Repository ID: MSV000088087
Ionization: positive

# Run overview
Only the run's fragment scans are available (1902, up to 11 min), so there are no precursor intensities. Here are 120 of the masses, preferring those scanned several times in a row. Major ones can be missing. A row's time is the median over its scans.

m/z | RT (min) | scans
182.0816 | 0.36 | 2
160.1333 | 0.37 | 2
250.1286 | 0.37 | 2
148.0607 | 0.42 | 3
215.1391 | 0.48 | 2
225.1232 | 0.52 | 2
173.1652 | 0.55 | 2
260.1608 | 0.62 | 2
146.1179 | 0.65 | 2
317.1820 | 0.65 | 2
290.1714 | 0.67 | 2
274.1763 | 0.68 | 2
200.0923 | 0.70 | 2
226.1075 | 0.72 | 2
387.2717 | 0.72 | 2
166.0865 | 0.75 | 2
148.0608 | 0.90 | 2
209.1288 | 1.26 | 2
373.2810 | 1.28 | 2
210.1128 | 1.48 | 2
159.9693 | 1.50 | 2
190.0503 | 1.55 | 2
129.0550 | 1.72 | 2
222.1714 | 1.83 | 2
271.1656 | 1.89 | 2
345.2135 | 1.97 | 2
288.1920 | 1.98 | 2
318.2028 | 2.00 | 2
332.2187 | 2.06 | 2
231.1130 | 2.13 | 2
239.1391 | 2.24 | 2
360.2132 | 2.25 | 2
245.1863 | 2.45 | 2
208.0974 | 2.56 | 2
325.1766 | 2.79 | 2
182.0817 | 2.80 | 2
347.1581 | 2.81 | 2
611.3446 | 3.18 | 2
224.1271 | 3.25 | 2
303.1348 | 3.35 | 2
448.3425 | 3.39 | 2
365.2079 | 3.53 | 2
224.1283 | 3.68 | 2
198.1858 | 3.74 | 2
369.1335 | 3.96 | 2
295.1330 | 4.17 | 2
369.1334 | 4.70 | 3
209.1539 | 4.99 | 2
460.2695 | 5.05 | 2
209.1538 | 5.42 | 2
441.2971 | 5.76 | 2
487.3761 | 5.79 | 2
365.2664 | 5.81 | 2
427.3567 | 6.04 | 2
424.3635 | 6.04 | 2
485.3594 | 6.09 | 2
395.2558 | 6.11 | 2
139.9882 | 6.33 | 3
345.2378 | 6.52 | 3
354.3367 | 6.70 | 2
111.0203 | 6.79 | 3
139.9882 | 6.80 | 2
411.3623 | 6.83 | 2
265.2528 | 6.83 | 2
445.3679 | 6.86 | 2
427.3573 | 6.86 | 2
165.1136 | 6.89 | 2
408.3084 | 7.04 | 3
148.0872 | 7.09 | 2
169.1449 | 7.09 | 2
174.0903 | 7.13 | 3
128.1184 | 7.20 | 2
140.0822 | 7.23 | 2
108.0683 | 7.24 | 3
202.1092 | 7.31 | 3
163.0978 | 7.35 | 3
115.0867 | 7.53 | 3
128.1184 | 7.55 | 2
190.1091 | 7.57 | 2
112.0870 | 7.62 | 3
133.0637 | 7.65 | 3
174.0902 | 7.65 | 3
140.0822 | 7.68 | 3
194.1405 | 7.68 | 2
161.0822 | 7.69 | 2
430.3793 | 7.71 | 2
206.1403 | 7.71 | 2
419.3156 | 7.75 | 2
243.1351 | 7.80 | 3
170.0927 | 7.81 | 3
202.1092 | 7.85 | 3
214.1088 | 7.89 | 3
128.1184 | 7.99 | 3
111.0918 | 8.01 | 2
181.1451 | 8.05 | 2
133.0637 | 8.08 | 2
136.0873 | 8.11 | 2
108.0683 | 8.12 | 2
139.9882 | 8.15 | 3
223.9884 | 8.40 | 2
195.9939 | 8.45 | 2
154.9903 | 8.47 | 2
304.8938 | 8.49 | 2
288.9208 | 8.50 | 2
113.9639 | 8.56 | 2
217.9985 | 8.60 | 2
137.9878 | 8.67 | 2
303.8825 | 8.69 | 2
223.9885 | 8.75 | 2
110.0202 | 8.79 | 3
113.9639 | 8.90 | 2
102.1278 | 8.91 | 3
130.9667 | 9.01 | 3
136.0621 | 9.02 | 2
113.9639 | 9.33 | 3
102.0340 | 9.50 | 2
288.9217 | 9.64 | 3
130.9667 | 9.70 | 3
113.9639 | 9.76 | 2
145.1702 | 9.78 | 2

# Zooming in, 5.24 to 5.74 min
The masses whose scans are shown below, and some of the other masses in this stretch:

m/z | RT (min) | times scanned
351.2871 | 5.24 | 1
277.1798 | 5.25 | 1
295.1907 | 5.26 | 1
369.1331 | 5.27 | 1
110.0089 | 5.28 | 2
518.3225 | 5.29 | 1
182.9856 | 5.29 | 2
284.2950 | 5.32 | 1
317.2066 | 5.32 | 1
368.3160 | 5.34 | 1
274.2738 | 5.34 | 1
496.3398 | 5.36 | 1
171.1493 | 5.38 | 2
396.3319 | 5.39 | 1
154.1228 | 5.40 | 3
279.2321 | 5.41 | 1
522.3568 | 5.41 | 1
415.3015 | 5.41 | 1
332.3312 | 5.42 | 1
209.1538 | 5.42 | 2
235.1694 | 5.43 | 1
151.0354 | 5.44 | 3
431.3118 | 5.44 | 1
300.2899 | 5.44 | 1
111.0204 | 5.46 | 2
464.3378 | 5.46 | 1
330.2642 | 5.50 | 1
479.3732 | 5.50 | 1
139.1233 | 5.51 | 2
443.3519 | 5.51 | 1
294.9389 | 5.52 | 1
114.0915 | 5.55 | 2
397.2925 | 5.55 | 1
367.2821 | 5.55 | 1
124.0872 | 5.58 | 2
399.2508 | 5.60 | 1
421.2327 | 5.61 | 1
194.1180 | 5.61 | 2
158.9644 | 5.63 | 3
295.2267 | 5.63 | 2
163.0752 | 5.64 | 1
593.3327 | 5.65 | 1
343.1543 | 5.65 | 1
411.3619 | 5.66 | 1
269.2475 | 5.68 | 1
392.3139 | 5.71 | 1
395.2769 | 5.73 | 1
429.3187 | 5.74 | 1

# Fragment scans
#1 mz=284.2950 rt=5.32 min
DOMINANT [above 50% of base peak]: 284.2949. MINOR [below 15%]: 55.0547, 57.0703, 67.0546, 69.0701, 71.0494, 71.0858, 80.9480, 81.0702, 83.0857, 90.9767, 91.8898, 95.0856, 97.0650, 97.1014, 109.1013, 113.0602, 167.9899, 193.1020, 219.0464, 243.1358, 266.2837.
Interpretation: C18H38NO+; most likely C18H37NO as [M+H]+. No structure assigned. (p = 0.89).
Fragment ions:
- 284.2949: C18H38NO+ precursor
- 266.2837: C18H36N+ loss of H2O
- 109.1013: C8H13+
- 97.1014: C7H13+ loss of C11H25NO
- 97.0650: C6H9O+
- 95.0856: C7H11+
- 83.0857: C6H11+
- 81.0702: C6H9+
- 71.0858: C5H11+
- 71.0494: C4H7O+
- 69.0701: C5H9+
- 67.0546: C5H7+
- 57.0703: C4H9+
- 55.0547: C4H7+

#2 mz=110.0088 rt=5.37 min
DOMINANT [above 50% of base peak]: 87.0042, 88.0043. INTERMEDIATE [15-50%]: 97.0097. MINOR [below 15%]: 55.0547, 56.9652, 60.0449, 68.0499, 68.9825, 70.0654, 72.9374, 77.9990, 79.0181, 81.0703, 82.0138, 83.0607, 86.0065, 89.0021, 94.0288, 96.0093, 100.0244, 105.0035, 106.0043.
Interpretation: Likely magnesium adduct ion: MgC3H4NO2+. (p = 0.94)

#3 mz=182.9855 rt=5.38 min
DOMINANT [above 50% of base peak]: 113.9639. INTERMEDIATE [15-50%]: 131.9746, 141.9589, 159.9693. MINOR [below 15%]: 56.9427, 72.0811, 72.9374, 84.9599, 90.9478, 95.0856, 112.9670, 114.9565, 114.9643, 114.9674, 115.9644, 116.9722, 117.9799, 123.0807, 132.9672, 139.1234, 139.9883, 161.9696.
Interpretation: Likely inorganic or metal-containing ion. (p = 0.80)

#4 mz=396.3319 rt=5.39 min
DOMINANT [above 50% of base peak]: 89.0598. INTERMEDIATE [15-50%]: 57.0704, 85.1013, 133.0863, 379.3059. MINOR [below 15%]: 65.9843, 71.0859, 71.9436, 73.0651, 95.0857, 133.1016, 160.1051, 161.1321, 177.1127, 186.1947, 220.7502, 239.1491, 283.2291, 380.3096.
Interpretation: Tentatively 2-[2-[2-[2-(2-decoxyethoxy)ethoxy]ethoxy]ethoxy]ethanol, CCCCCCCCCCOCCOCCOCCOCCOCCO or a related isomer (C20H42O6, [M+NH4]+). (p = 0.50). Class: Organooxygen compounds.
Fragment ions:
- 379.3059: C20H43O6+ loss of NH3
- 239.1491: C10H23O6+ loss of C10H23N
- 177.1127: C8H17O4+
- 161.1321: C12H17+
- 133.1016: C10H13+
- 133.0863: C6H13O3+
- 95.0857: C7H11+
- 89.0598: C4H9O2+
- 85.1013: C6H13+
- 73.0651: C4H9O+
- 71.0859: C5H11+
- 57.0704: C4H9+

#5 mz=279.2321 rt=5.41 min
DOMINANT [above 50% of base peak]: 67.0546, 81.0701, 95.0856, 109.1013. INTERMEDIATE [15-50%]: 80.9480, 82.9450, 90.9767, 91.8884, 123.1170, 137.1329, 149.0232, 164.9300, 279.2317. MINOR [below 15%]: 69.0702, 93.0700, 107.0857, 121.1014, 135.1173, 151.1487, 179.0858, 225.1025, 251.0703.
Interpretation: A weak lead: FA 18:2;O, C18H32O3, [M+H-H2O]+. (p = 0.64).
Fragment ions:
- 279.2317: C18H31O2+ precursor
- 151.1487: C11H19+ loss of C7H12O2
- 137.1329: C10H17+ loss of C8H14O2
- 135.1173: C10H15+ loss of C8H16O2
- 123.1170: C9H15+ loss of C9H16O2
- 121.1014: C9H13+ loss of C9H18O2
- 109.1013: C8H13+ loss of C10H18O2
- 107.0857: C8H11+ loss of C10H20O2
- 95.0856: C7H11+ loss of C11H20O2
- 93.0700: C7H9+ loss of C11H22O2
- 81.0701: C6H9+ loss of C12H22O2
- 69.0702: C5H9+
- 67.0546: C5H7+

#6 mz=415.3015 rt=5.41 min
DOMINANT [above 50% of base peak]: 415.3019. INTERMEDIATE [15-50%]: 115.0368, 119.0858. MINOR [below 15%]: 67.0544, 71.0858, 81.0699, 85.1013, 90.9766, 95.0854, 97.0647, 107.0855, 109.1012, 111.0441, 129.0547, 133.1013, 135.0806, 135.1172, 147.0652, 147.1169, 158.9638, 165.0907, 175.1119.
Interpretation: Small ions: 147.1169 C11H15+, 135.1172 C10H15+, 135.0806 C9H11O+, 133.1013 C10H13+, 129.0547 C6H9O3+, 119.0858 C9H11+, 111.0441 C6H7O2+, 109.1012 C8H13+, 107.0855 C8H11+, 97.0647 C6H9O+, 95.0854 C7H11+, 85.1013 C6H13+, 81.0699 C6H9+, 71.0858 C5H11+, 67.0544 C5H7+. No formula scored well. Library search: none.

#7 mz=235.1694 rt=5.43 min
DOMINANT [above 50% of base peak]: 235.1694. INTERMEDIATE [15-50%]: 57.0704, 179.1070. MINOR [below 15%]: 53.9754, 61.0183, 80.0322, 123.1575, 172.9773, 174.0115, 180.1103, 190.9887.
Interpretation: [M+H]+ of C15H22O2, probably 3,5-Ditert-butyl-4-hydroxybenzaldehyde, CC(C)(C)c1cc(C=O)cc(C(C)(C)C)c1O. This scan alone may not settle the call. (p = 0.80).
Fragment ions:
- 235.1694: C15H23O2+ precursor
- 179.1070: C11H15O2+ loss of C4H8
- 57.0704: C4H9+ loss of C11H14O2
Possible structures for C15H22O2 [M+H]+ (probability):
- 0.80 3,5-Ditert-butyl-4-hydroxybenzaldehyde, CC(C)(C)c1cc(C=O)cc(C(C)(C)C)c1O
- 0.07 3,5-Di-tert-butylsalicylaldehyde, CC(C)(C)c1cc(C=O)c(O)c(C(C)(C)C)c1
- 0.13 something else

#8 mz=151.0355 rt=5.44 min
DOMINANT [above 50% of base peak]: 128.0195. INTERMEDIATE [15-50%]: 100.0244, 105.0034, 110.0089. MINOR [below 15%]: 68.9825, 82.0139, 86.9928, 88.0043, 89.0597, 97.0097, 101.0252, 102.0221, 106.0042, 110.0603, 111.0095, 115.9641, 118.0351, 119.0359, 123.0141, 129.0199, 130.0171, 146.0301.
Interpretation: Likely magnesium adduct ion: MgC5H7N2O2+. (p = 0.79)

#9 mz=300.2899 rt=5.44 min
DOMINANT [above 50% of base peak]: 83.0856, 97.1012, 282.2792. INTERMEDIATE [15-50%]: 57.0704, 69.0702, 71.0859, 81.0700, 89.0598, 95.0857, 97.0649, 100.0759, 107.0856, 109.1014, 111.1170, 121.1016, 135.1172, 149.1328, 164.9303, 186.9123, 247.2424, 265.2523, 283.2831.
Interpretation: Ion formula C18H38NO2+; adduct and structure open. (p = 1.00).
Fragment ions:
- 282.2792: C18H36NO+ loss of H2O
- 265.2523: C18H33O+ loss of H2O + NH3
- 247.2424: C18H31+ loss of 2 H2O + NH3
- 149.1328: C11H17+
- 135.1172: C10H15+
- 121.1016: C9H13+
- 111.1170: C8H15+ loss of C10H23NO2
- 109.1014: C8H13+
- 107.0856: C8H11+
- 100.0759: C5H10NO+
- 97.1012: C7H13+
- 97.0649: C6H9O+
- 95.0857: C7H11+
- 83.0856: C6H11+
- 81.0700: C6H9+
- 71.0859: C5H11+
- 69.0702: C5H9+
- 57.0704: C4H9+

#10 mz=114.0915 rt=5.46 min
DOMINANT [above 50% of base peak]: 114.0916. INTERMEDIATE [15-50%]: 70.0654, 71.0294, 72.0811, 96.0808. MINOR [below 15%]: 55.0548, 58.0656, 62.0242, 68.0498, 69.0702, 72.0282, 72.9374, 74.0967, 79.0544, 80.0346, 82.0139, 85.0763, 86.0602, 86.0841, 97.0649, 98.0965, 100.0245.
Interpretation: C6H12NO+; most likely C6H11NO as [M+H]+. No structure assigned. (p = 0.85).
Fragment ions:
- 114.0916: C6H12NO+ precursor
- 97.0649: C6H9O+ loss of NH3
- 96.0808: C6H10N+ loss of H2O
- 79.0544: C6H7+ loss of H2O + NH3
- 72.0811: C4H10N+ loss of C2H2O
- 70.0654: C4H8N+ loss of C2H4O
- 69.0702: C5H9+ loss of CH3NO
- 68.0498: C4H6N+ loss of C2H6O
- 58.0656: C3H8N+ loss of C3H4O
- 55.0548: C4H7+ loss of C2H5NO
Possible structures for C6H11NO [M+H]+ (probability):
- 0.08 3-iminohexan-2-one, CCCC(=N)C(C)=O
- 0.05 2-Acetylpyrrolidine, CC(=O)C1CCCN1
- 0.03 5-iminohexan-2-one, CC(=N)CCC(C)=O
- 0.84 something else

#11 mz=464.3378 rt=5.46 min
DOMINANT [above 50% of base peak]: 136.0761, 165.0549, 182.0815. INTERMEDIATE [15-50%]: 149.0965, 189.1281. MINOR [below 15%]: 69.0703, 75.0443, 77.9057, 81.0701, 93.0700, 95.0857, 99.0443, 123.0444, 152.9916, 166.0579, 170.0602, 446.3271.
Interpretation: C27H46NO5+; most likely C27H45NO5 as [M+H]+. No structure assigned. (p = 0.97).
Fragment ions:
- 446.3271: C27H44NO4+ loss of H2O
- 189.1281: C13H17O+
- 182.0815: C9H12NO3+
- 170.0602: C11H8NO+
- 165.0549: C9H9O3+
- 149.0965: C10H13O+
- 136.0761: C8H10NO+
- 123.0444: C7H7O2+
- 99.0443: C5H7O2+
- 95.0857: C7H11+
- 93.0700: C7H9+
- 81.0701: C6H9+
- 75.0443: C3H7O2+
- 69.0703: C5H9+

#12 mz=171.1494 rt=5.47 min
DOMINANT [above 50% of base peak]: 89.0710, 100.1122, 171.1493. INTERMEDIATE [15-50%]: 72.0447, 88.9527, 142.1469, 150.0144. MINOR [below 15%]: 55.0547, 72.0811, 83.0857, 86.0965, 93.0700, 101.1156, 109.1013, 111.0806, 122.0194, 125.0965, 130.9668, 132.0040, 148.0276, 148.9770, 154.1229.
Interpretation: C9H19N2O+; most likely C9H18N2O as [M+H]+. No structure assigned. (p = 0.83).
Fragment ions:
- 171.1493: C9H19N2O+ precursor
- 154.1229: C9H16NO+ loss of NH3
- 125.0965: C8H13O+ loss of CH6N2
- 111.0806: C7H11O+ loss of C2H8N2
- 109.1013: C8H13+ loss of CH6N2O
- 100.1122: C6H14N+ loss of C3H5NO
- 93.0700: C7H9+
- 89.0710: C3H9N2O+ loss of C6H10
- 86.0965: C5H12N+ loss of C4H7NO
- 83.0857: C6H11+ loss of C3H8N2O
- 72.0811: C4H10N+ loss of C5H9NO
- 72.0447: C3H6NO+ loss of C6H13N
- 55.0547: C4H7+ loss of C5H12N2O

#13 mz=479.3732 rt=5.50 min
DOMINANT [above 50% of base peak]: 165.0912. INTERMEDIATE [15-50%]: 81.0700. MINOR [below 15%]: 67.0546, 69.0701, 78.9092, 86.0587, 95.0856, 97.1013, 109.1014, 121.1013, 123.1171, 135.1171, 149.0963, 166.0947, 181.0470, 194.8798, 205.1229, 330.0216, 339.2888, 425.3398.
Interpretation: C29H51O5+; most likely C29H50O5 as [M+H]+. No structure assigned. (p = 0.79). Class: Prenol lipids.
Fragment ions:
- 339.2888: C21H39O3+ loss of C8H12O2
- 205.1229: C13H17O2+
- 165.0912: C10H13O2+
- 149.0963: C10H13O+
- 135.1171: C10H15+
- 123.1171: C9H15+
- 121.1013: C9H13+
- 109.1014: C8H13+
- 95.0856: C7H11+
- 81.0700: C6H9+
- 69.0701: C5H9+
- 67.0546: C5H7+

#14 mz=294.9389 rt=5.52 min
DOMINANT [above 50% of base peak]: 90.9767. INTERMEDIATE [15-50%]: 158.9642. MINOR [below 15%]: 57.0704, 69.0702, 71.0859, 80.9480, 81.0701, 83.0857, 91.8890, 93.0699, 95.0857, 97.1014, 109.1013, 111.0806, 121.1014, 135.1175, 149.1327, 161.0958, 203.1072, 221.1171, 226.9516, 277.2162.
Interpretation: Likely salt cluster ion. (p = 0.96)

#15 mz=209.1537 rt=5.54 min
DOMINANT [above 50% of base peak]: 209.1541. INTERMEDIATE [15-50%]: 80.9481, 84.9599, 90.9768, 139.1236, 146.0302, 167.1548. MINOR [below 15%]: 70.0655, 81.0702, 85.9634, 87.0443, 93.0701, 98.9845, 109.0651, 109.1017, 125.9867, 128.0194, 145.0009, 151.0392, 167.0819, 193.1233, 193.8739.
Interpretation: Small ions: 167.1548 C10H19N2+, 139.1236 C8H15N2+, 109.1017 C8H13+, 109.0651 C7H9O+, 93.0701 C7H9+, 87.0443 C4H7O2+, 81.0702 C6H9+. No formula scored well. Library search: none.

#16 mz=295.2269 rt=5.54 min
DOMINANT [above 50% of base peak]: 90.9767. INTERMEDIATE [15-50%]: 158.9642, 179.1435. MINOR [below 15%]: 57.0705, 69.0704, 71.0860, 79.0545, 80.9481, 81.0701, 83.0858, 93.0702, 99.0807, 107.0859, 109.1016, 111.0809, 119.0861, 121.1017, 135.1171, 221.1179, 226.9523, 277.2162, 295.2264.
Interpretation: C18H31O3+; most likely C18H30O3 as [M+H]+. No structure assigned. Much of the strong signal is not assigned to this ion.

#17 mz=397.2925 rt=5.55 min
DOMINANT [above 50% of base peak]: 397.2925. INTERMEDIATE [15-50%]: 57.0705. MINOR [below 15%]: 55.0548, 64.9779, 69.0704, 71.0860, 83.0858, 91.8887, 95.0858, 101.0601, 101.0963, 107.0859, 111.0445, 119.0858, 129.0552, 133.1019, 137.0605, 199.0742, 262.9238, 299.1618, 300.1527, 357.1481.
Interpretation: Likely the lipid MG 18:0;O (C21H42O5, [M+Na]+). This ion alone may not settle the call. (p = 0.77).
Fragment ions:
- 397.2925: C21H42NaO5+ precursor
- 137.0605: C8H9O2+
- 133.1019: C10H13+
- 129.0552: C6H9O3+
- 119.0858: C9H11+
- 111.0445: C6H7O2+
- 107.0859: C8H11+
- 101.0963: C6H13O+
- 101.0601: C5H9O2+
- 95.0858: C7H11+
- 83.0858: C6H11+
- 71.0860: C5H11+
- 69.0704: C5H9+
- 57.0705: C4H9+
- 55.0548: C4H7+

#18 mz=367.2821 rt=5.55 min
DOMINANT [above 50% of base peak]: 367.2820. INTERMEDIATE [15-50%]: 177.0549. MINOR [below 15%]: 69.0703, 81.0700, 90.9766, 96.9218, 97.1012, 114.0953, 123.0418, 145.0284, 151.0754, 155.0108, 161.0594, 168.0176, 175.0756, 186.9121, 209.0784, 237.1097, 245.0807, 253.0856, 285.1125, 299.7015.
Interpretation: Ion formula C20H40NaO4+; adduct and structure open. This ion alone may not settle the call.

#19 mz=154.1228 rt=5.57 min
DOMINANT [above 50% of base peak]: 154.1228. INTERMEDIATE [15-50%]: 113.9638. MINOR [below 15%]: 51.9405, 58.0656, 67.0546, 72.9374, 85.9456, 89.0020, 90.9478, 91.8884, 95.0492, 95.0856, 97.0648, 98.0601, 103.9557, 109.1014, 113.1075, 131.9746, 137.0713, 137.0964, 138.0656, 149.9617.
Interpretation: Best ion formula, uncertain: C9H16NO+.

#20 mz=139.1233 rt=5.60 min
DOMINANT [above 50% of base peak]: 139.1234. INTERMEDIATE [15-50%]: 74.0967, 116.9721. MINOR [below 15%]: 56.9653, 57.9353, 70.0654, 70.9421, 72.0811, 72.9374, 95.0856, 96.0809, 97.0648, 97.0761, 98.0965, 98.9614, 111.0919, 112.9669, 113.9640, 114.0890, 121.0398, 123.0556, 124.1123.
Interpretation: Best ion formula, uncertain: C8H15N2+. This scan alone may not settle the call. (p = 0.72).
Fragment ions:
- 139.1234: C8H15N2+ precursor
- 111.0919: C6H11N2+ loss of C2H4
- 98.0965: C6H12N+ loss of C2H3N
- 97.0761: C5H9N2+ loss of C3H6
- 96.0809: C6H10N+ loss of C2H5N
- 95.0856: C7H11+ loss of CH4N2
- 74.0967: C4H12N+ loss of C4H3N
- 72.0811: C4H10N+ loss of C4H5N
- 70.0654: C4H8N+ loss of C4H7N

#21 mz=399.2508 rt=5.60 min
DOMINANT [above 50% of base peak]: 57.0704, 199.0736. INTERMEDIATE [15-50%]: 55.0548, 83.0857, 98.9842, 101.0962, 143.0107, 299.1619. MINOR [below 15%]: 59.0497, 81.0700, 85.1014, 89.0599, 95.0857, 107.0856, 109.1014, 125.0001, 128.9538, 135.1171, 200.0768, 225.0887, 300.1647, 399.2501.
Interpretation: C18H39O7P, seen as [M+H]+; assigned to Tri(butoxyethyl)phosphate, CCCCOCCOP(=O)(OCCOCCCC)OCCOCCCC. (p = 0.95). Class: Organic phosphoric acids and derivatives.
Fragment ions:
- 399.2501: C18H40O7P+ precursor
- 299.1619: C12H28O6P+ loss of C6H12O
- 199.0736: C6H16O5P+
- 143.0107: C2H8O5P+
- 125.0001: C2H6O4P+
- 109.1014: C8H13+
- 101.0962: C6H13O+
- 98.9842: H4O4P+
- 95.0857: C7H11+
- 83.0857: C6H11+
- 59.0497: C3H7O+
- 57.0704: C4H9+
- 55.0548: C4H7+
Possible structures for C18H39O7P [M+H]+ (probability):
- 0.95 Tri(butoxyethyl)phosphate, CCCCOCCOP(=O)(OCCOCCCC)OCCOCCCC
- 0.05 something else

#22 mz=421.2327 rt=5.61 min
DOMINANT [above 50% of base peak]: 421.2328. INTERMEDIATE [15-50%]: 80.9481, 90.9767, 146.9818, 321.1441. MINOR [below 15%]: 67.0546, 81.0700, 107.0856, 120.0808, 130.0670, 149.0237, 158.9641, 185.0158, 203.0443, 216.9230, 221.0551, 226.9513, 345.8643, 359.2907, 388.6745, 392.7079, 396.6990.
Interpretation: Comes out with scan 21, and the two masses fit one molecule, C18H39O7P, as [M+H]+ there and [M+Na]+ here. Without that clue: Small ions: 120.0808 C8H10N+, 107.0856 C8H11+, 81.0700 C6H9+, 67.0546 C5H7+. Possible markers: 120.0808 (phenylalanine immonium). No formula scored well. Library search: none.

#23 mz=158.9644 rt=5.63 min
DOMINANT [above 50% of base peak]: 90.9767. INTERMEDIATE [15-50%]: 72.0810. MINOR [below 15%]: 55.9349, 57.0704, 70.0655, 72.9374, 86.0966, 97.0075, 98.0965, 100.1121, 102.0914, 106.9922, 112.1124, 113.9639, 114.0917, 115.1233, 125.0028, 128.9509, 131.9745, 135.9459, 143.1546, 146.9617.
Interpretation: Likely salt cluster ion. This scan alone may not settle the call. (p = 0.78)

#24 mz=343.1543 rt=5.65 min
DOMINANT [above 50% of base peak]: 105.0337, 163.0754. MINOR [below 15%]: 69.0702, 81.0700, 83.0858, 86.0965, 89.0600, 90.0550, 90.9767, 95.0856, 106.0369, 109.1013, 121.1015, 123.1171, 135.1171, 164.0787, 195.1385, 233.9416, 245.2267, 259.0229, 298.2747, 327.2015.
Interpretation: [M+H]+ of C20H22O5; best candidate, uncertain: Di(propylene glycol) dibenzoate, CC(COCC(C)OC(=O)c1ccccc1)OC(=O)c1ccccc1. (p = 0.58). Class: Benzene and substituted derivatives.
Fragment ions:
- 163.0754: C10H11O2+ loss of C10H12O3
- 109.1013: C8H13+
- 105.0337: C7H5O+
- 95.0856: C7H11+
- 81.0700: C6H9+
- 69.0702: C5H9+
Possible structures for C20H22O5 [M+H]+ (probability):
- 0.58 Di(propylene glycol) dibenzoate, CC(COCC(C)OC(=O)c1ccccc1)OC(=O)c1ccccc1
- 0.11 2-(2-benzoyloxypropoxy)propyl benzoate, CC(COC(=O)c1ccccc1)OCC(C)OC(=O)c1ccccc1
- 0.10 3-(3-benzoyloxypropoxy)propyl benzoate, O=C(OCCCOCCCOC(=O)c1ccccc1)c1ccccc1
- 0.09 2-(1-benzoyloxypropan-2-yloxy)propyl benzoate, CC(COC(=O)c1ccccc1)OC(C)COC(=O)c1ccccc1
- 0.12 something else

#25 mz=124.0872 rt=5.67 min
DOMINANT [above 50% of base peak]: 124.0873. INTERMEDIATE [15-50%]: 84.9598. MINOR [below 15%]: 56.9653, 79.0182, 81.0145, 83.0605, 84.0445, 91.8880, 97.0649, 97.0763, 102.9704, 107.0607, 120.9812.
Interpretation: Best ion formula, uncertain: C6H10N3+. This spectrum alone may not be enough to confirm it.

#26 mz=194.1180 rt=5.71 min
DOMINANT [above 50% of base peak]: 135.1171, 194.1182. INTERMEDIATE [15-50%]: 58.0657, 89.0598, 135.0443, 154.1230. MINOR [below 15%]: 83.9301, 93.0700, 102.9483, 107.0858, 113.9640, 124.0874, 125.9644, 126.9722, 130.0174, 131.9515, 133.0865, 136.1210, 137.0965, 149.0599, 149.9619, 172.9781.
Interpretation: Best ion formula, uncertain: C11H16NO2+. (p = 0.64).
Fragment ions:
- 194.1182: C11H16NO2+ precursor
- 149.0599: C9H9O2+ loss of C2H7N
- 137.0965: C9H13O+ loss of C2H3NO
- 135.1171: C10H15+ loss of CHNO2
- 135.0443: C8H7O2+ loss of C3H9N
- 107.0858: C8H11+ loss of C3H5NO2
- 93.0700: C7H9+ loss of C4H7NO2
- 58.0657: C3H8N+ loss of C8H8O2
Possible structures for C11H16NO2 [M]+ (probability):
- 0.37 (3-carboxyphenyl)methyl-trimethylazanium, C[N+](C)(C)Cc1cccc(C(=O)O)c1
- 0.11 (4-carboxyphenyl)methyl-trimethylazanium, C[N+](C)(C)Cc1ccc(C(=O)O)cc1
- 0.52 something else

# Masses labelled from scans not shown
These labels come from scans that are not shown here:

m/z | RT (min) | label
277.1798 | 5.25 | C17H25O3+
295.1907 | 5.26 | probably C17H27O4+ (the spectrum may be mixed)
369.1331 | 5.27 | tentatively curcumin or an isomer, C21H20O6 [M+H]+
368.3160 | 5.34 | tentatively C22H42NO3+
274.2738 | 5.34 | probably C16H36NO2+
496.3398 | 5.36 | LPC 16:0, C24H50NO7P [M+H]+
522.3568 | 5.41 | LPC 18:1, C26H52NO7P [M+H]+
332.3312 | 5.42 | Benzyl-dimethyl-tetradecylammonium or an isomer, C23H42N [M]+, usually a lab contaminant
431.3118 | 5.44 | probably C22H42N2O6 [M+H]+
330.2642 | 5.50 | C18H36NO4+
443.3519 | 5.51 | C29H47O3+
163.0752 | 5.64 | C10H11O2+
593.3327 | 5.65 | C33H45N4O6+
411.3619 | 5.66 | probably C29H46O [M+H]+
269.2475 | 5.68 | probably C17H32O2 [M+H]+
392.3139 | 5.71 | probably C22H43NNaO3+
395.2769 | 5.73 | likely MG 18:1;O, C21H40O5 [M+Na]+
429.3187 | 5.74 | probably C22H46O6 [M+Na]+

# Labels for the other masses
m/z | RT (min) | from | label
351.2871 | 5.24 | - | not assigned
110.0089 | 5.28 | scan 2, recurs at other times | probably a magnesium adduct ion (perhaps background, or a peak's tail)
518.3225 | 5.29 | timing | probably [M+Na]+ of the molecule that gives 496.3398 (LPC 16:0)
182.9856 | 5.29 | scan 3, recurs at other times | probably an inorganic or metal-containing ion (perhaps background, or a peak's tail)
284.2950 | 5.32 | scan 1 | probably C18H37NO [M+H]+
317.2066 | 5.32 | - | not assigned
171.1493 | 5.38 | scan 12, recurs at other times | probably C9H18N2O [M+H]+ (perhaps background, or a peak's tail)
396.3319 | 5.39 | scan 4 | tentatively 2-[2-[2-[2-(2-decoxyethoxy)ethoxy]ethoxy]ethoxy]ethanol or an isomer, C20H42O6 [M+NH4]+, usually a lab contaminant
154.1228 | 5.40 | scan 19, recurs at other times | tentatively C9H16NO+ (perhaps background, or a peak's tail)
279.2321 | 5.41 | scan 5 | tentatively FA 18:2;O, C18H32O3 [M+H-H2O]+
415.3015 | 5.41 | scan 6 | not assigned
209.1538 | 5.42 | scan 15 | not assigned
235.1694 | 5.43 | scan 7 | likely 3,5-Ditert-butyl-4-hydroxybenzaldehyde, C15H22O2 [M+H]+, usually a lab contaminant
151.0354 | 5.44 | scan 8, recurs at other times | probably a magnesium adduct ion (perhaps background, or a peak's tail)
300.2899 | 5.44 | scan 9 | C18H38NO2+
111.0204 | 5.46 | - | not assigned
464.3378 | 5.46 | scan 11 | probably C27H45NO5 [M+H]+
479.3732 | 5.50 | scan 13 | probably C29H50O5 [M+H]+
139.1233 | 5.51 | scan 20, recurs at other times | tentatively C8H15N2+ (perhaps background, or a peak's tail)
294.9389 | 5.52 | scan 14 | probably a salt cluster ion
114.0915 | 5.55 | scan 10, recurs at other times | probably C6H11NO [M+H]+ (perhaps background, or a peak's tail)
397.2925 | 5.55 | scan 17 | likely MG 18:0;O, C21H42O5 [M+Na]+
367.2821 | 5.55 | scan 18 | probably C20H40NaO4+
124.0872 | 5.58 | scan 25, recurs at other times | tentatively C6H10N3+ (perhaps background, or a peak's tail)
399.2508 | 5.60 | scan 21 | Tri(butoxyethyl)phosphate, C18H39O7P [M+H]+, usually a lab contaminant
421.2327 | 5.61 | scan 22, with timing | probably [M+Na]+ of the molecule that gives 399.2508 (Tri(butoxyethyl)phosphate), usually a lab contaminant
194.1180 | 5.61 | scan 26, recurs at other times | tentatively C11H16NO2+ (perhaps background, or a peak's tail)
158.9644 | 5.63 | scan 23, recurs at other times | probably a salt cluster ion (perhaps background, or a peak's tail)
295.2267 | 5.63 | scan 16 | probably C18H30O3 [M+H]+ (the spectrum may be mixed)
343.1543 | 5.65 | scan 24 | tentatively Di(propylene glycol) dibenzoate, C20H22O5 [M+H]+, usually a lab contaminant

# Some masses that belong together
- At 5.36 min, 2 masses probably come from one molecule, LPC 16:0 (C24H50NO7P): 496.3398 [M+H]+ and 518.3225 [M+Na]+.
- At 5.60 min, 2 masses probably come from one molecule, Tri(butoxyethyl)phosphate (C18H39O7P), usually a lab contaminant: 399.2508 [M+H]+ and 421.2327 [M+Na]+.